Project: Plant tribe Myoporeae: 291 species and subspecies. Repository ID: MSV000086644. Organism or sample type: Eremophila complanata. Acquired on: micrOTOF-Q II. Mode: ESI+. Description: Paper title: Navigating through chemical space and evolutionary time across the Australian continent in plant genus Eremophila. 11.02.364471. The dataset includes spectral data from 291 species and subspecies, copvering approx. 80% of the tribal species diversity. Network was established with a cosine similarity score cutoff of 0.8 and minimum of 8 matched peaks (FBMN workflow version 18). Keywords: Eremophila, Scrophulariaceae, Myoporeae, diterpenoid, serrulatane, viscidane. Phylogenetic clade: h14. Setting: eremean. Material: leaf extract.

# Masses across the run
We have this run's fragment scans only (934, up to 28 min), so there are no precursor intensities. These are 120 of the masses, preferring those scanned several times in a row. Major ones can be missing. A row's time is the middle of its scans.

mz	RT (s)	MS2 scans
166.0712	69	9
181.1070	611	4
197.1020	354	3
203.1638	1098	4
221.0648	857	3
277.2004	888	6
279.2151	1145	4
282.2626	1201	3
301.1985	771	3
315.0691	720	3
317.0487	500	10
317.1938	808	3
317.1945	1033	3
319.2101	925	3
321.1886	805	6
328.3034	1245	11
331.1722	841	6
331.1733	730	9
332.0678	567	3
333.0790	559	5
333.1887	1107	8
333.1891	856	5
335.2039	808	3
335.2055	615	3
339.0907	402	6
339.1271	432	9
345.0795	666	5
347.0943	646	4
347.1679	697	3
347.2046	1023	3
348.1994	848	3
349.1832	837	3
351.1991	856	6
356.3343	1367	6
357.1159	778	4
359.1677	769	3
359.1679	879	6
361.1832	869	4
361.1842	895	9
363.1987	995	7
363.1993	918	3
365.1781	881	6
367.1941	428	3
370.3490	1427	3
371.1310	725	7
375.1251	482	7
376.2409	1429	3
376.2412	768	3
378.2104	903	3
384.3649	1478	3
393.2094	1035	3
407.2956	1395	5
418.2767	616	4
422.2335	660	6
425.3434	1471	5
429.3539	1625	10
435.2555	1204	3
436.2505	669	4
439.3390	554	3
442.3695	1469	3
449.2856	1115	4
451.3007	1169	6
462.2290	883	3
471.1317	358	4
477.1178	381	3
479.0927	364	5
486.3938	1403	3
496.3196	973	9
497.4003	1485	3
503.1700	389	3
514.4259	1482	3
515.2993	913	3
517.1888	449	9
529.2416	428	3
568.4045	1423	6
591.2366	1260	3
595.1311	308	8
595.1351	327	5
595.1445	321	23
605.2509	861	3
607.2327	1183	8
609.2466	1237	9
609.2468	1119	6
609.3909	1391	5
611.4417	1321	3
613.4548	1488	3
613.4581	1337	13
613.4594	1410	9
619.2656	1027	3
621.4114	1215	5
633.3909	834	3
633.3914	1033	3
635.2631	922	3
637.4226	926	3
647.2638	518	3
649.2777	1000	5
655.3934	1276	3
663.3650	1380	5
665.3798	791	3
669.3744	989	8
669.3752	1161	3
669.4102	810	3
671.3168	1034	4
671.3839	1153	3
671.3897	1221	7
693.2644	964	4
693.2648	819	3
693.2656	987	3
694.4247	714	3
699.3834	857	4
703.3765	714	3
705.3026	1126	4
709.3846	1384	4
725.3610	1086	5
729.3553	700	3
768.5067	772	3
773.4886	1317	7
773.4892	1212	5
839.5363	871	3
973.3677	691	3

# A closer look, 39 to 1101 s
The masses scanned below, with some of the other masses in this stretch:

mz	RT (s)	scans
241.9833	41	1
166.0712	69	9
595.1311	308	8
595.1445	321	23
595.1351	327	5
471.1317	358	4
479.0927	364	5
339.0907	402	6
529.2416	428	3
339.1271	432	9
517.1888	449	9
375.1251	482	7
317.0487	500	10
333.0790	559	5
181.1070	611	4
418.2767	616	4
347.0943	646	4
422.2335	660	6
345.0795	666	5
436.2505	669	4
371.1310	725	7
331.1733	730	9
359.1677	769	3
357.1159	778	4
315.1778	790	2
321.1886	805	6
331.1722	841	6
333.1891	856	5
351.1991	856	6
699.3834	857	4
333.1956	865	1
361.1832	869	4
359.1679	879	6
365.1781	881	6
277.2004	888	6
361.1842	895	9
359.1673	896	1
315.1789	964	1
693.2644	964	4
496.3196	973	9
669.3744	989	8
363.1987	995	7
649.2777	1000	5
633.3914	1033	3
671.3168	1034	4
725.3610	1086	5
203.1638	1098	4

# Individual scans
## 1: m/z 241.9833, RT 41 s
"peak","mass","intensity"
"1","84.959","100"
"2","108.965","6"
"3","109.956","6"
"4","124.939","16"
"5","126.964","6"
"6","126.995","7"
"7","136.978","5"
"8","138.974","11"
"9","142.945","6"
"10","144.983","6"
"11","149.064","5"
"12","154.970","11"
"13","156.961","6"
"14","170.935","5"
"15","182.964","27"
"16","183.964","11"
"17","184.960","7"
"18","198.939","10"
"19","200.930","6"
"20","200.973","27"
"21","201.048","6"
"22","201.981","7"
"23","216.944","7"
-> Likely inorganic or metal-containing ion. (p = 0.80)

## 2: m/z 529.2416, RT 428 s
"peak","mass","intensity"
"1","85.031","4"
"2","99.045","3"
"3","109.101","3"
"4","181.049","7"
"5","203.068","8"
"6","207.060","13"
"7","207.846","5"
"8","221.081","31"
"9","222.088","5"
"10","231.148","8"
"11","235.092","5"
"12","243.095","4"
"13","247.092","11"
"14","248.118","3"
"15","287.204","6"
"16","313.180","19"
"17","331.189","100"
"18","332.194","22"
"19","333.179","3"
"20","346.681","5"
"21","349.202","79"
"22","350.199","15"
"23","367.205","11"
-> Ion formula probably C29H37O9+. (p = 0.59).
Peak assignments: m/z 181.049 C9H9O4+; m/z 203.068 C12H11O3+; m/z 221.081 C12H13O4+; m/z 313.180 C20H25O3+; m/z 331.189 C20H27O4+; m/z 349.202 C20H29O5+; m/z 367.205 C27H27O+

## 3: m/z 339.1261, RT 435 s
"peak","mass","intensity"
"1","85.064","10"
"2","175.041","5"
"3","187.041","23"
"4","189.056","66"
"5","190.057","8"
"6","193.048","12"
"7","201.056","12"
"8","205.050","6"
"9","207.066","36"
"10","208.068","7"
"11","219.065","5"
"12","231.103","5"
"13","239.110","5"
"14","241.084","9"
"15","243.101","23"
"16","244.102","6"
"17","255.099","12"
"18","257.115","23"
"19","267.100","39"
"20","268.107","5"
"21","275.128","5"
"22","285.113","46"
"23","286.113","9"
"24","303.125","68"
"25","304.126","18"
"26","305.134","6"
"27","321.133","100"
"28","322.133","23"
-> Likely metal adduct ion. (p = 0.61)

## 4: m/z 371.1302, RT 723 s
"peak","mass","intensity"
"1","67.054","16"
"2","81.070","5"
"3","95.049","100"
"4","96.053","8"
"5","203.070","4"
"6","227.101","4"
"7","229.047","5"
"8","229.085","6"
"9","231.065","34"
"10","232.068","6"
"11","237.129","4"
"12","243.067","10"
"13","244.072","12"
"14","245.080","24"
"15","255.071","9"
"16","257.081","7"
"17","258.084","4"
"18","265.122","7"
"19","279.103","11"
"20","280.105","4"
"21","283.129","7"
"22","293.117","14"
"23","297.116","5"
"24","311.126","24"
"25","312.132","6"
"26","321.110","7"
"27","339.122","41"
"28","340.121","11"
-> Ion formula probably C18H19N4O5+. (p = 0.52).
Peak assignments: m/z 67.054 C5H7+; m/z 81.070 C6H9+; m/z 95.049 C6H7O+; m/z 229.047 C13H9O4+; m/z 229.085 C14H13O3+; m/z 231.065 C13H11O4+; m/z 244.072 C12H10N3O3+; m/z 255.071 C9H11N4O5+

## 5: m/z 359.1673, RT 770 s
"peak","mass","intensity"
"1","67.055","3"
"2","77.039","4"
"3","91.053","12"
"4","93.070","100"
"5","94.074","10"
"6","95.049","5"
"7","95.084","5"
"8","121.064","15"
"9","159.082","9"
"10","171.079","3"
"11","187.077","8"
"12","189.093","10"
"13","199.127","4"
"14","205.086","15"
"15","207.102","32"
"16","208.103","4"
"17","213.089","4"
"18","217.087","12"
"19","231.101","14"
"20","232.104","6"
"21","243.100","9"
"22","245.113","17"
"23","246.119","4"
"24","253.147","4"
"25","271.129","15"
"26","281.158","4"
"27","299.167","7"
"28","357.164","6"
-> Likely calcium adduct ion: CaC17H32O3Cl+. (p = 0.51)

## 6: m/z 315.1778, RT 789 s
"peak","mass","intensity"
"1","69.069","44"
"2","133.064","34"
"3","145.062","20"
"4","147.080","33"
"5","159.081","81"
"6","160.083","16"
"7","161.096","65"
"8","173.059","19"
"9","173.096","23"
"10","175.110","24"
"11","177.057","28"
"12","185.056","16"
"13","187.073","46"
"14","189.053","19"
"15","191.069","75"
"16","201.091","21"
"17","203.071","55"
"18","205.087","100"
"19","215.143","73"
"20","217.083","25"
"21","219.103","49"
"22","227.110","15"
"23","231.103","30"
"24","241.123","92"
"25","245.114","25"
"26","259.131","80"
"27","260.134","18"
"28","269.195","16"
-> Likely calcium adduct ion: CaC13H32O4Na+. (p = 0.65)

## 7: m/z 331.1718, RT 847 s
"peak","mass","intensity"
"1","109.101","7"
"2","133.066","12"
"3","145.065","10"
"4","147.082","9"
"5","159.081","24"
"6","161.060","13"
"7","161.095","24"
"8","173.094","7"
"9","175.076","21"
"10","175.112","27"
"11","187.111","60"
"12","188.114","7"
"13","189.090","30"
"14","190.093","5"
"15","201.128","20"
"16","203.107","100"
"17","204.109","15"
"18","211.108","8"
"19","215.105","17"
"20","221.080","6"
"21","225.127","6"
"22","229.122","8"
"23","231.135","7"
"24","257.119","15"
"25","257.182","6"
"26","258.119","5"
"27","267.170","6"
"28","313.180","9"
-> Likely calcium adduct ion: CaC16H32O2Cl+. (p = 0.54)

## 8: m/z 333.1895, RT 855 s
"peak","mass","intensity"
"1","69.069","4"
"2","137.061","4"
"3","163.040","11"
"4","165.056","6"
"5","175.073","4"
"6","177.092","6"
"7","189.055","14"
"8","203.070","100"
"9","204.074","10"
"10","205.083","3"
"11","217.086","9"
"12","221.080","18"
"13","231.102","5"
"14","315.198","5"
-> Likely metal adduct ion. (p = 0.58)

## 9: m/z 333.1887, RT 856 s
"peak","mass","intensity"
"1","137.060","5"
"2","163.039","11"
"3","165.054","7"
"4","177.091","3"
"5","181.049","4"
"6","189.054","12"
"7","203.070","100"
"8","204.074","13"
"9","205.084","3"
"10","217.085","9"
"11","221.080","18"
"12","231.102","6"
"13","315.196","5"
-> Likely metal adduct ion. (p = 0.58)

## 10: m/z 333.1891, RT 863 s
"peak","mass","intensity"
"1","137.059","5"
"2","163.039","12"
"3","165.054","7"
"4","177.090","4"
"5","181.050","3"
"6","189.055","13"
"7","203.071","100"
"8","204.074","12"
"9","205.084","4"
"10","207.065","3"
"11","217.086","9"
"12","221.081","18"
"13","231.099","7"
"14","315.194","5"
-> Likely metal adduct ion. (p = 0.58)

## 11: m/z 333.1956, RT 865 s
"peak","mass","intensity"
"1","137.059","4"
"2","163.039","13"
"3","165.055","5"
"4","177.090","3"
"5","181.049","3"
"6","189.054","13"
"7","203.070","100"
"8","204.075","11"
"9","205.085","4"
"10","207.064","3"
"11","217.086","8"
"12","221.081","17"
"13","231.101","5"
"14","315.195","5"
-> Likely metal adduct ion. (p = 0.58)

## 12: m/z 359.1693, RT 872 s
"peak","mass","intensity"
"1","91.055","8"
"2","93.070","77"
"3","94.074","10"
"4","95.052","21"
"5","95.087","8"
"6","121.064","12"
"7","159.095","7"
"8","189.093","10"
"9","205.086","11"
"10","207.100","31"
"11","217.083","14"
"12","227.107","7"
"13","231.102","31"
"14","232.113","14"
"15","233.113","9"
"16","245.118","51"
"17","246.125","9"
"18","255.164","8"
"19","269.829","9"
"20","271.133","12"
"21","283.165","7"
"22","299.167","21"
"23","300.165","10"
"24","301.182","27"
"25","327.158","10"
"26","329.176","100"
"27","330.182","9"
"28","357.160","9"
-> Likely metal adduct ion. (p = 0.53)

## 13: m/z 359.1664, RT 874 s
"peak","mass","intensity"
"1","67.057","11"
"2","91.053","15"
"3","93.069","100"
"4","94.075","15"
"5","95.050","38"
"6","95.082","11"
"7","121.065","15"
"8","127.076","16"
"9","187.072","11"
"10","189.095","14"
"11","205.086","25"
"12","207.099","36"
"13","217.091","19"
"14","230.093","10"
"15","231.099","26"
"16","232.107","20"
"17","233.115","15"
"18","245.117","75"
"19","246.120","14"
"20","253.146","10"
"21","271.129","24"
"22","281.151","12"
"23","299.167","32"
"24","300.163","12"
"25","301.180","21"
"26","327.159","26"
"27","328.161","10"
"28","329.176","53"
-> Likely metal adduct ion. (p = 0.53)

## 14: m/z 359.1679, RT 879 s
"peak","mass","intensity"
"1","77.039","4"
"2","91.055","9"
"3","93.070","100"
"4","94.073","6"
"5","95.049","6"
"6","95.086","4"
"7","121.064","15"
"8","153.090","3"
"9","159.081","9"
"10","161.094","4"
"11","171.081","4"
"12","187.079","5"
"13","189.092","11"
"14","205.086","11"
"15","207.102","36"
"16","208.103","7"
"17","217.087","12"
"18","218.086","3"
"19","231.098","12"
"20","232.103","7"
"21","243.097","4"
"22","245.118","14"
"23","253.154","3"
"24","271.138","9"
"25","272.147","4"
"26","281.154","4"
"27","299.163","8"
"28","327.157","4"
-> Likely calcium adduct ion: CaC17H32O3Cl+. (p = 0.51)

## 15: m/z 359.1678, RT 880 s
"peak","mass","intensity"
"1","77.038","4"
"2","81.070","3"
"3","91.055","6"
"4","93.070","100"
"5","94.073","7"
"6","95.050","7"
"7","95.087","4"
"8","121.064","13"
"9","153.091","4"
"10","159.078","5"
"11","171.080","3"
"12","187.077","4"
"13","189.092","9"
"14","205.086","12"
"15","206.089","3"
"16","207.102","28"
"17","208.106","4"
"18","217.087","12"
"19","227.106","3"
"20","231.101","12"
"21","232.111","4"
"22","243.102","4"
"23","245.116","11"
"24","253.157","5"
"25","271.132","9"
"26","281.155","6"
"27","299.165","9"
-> Likely calcium adduct ion: CaC17H32O3Cl+. (p = 0.51)

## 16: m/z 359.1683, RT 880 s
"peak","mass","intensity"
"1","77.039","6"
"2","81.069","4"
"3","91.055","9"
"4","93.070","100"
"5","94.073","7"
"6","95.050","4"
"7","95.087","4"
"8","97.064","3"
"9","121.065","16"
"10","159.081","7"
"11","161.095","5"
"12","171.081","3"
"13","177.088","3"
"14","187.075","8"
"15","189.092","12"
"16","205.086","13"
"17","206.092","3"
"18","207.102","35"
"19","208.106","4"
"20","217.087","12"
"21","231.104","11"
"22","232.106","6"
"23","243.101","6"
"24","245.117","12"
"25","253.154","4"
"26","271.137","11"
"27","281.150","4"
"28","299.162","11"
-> Likely calcium adduct ion: CaC17H32O3Cl+. (p = 0.51)

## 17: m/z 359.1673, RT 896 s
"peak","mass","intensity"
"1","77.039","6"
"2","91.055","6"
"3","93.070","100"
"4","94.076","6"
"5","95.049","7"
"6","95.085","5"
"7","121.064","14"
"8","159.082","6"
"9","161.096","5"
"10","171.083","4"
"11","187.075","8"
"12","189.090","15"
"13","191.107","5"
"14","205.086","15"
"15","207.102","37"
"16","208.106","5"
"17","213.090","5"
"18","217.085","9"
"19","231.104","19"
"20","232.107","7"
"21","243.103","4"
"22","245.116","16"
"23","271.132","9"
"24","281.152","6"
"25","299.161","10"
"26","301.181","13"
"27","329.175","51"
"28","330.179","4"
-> Likely calcium adduct ion: CaC17H32O3Cl+. (p = 0.51)

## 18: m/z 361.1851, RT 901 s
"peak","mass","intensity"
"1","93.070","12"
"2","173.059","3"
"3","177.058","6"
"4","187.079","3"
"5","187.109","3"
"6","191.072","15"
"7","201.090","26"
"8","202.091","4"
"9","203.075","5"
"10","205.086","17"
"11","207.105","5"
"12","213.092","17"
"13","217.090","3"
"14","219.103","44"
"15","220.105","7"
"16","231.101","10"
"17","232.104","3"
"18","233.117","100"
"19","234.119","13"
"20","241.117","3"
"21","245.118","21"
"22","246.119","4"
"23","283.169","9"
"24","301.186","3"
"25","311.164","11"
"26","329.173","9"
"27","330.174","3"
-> Ion formula probably C17H29O8+. The call may need more than this one scan. (p = 0.67).
Peak assignments: m/z 93.070 C7H9+; m/z 213.092 C14H13O2+; m/z 231.101 C14H15O3+; m/z 233.117 C14H17O3+; m/z 245.118 C15H17O3+

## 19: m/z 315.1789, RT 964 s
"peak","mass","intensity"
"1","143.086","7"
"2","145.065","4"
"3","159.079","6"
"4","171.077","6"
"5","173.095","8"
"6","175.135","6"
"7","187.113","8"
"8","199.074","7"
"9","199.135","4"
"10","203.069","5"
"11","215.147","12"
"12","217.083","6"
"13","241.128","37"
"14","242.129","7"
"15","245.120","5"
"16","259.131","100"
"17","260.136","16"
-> Likely calcium adduct ion: CaC13H32O4Na+. (p = 0.67)

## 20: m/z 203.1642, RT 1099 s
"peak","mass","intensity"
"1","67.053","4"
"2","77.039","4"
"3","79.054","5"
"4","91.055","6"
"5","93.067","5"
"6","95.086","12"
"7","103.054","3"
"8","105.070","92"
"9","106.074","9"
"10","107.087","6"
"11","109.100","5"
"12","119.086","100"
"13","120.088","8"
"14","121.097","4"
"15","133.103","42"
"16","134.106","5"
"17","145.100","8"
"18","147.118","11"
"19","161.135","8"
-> Composition C11H23O3+; not identified further. This scan alone may not settle the call. (p = 0.95).
Peak assignments: m/z 79.054 C6H7+; m/z 91.055 C7H7+; m/z 95.086 C7H11+; m/z 105.070 C8H9+; m/z 107.087 C8H11+; m/z 109.100 C8H13+; m/z 119.086 C9H11+; m/z 133.103 C10H13+

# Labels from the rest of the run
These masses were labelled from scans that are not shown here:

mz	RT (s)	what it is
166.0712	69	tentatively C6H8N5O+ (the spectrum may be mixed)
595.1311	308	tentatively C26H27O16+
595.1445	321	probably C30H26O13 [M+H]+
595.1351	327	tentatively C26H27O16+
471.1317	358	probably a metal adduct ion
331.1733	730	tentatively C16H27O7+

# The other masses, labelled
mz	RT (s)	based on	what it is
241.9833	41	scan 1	probably an inorganic or metal-containing ion
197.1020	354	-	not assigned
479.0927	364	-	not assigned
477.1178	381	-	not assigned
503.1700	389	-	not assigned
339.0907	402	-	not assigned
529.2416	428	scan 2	tentatively C29H37O9+
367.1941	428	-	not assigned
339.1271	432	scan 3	probably a metal adduct ion
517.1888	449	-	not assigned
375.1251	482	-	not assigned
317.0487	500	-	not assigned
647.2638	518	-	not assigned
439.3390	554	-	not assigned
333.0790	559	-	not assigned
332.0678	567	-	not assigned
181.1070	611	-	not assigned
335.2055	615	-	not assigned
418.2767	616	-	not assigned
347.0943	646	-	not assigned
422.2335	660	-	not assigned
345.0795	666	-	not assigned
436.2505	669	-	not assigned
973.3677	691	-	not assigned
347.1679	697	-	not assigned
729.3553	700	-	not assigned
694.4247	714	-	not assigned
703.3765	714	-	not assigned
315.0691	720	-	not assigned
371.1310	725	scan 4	tentatively C18H19N4O5+
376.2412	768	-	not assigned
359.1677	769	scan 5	probably a calcium adduct ion
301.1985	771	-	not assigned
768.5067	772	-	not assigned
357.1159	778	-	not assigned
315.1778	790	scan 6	probably a calcium adduct ion
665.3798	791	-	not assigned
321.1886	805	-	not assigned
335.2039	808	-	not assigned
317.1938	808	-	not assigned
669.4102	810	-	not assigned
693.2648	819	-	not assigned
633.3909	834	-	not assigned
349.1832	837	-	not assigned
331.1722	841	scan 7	probably a calcium adduct ion
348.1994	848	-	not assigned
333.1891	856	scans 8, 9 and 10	probably a metal adduct ion
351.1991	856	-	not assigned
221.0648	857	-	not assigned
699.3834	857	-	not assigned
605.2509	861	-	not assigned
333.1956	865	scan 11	probably a metal adduct ion
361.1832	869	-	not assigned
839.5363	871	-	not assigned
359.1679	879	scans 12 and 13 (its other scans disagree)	probably a metal adduct ion
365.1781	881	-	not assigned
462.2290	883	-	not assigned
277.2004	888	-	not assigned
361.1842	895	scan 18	tentatively C17H29O8+
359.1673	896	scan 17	probably a calcium adduct ion
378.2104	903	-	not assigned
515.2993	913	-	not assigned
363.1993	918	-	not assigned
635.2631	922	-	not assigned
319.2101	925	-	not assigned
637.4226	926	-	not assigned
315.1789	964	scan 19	probably a calcium adduct ion
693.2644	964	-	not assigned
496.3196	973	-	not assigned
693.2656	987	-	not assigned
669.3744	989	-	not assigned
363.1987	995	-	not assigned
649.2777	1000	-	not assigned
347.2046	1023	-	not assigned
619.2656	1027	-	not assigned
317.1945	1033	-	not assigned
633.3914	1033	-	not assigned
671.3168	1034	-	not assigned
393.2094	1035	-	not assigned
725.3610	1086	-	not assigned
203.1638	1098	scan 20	probably C11H23O3+
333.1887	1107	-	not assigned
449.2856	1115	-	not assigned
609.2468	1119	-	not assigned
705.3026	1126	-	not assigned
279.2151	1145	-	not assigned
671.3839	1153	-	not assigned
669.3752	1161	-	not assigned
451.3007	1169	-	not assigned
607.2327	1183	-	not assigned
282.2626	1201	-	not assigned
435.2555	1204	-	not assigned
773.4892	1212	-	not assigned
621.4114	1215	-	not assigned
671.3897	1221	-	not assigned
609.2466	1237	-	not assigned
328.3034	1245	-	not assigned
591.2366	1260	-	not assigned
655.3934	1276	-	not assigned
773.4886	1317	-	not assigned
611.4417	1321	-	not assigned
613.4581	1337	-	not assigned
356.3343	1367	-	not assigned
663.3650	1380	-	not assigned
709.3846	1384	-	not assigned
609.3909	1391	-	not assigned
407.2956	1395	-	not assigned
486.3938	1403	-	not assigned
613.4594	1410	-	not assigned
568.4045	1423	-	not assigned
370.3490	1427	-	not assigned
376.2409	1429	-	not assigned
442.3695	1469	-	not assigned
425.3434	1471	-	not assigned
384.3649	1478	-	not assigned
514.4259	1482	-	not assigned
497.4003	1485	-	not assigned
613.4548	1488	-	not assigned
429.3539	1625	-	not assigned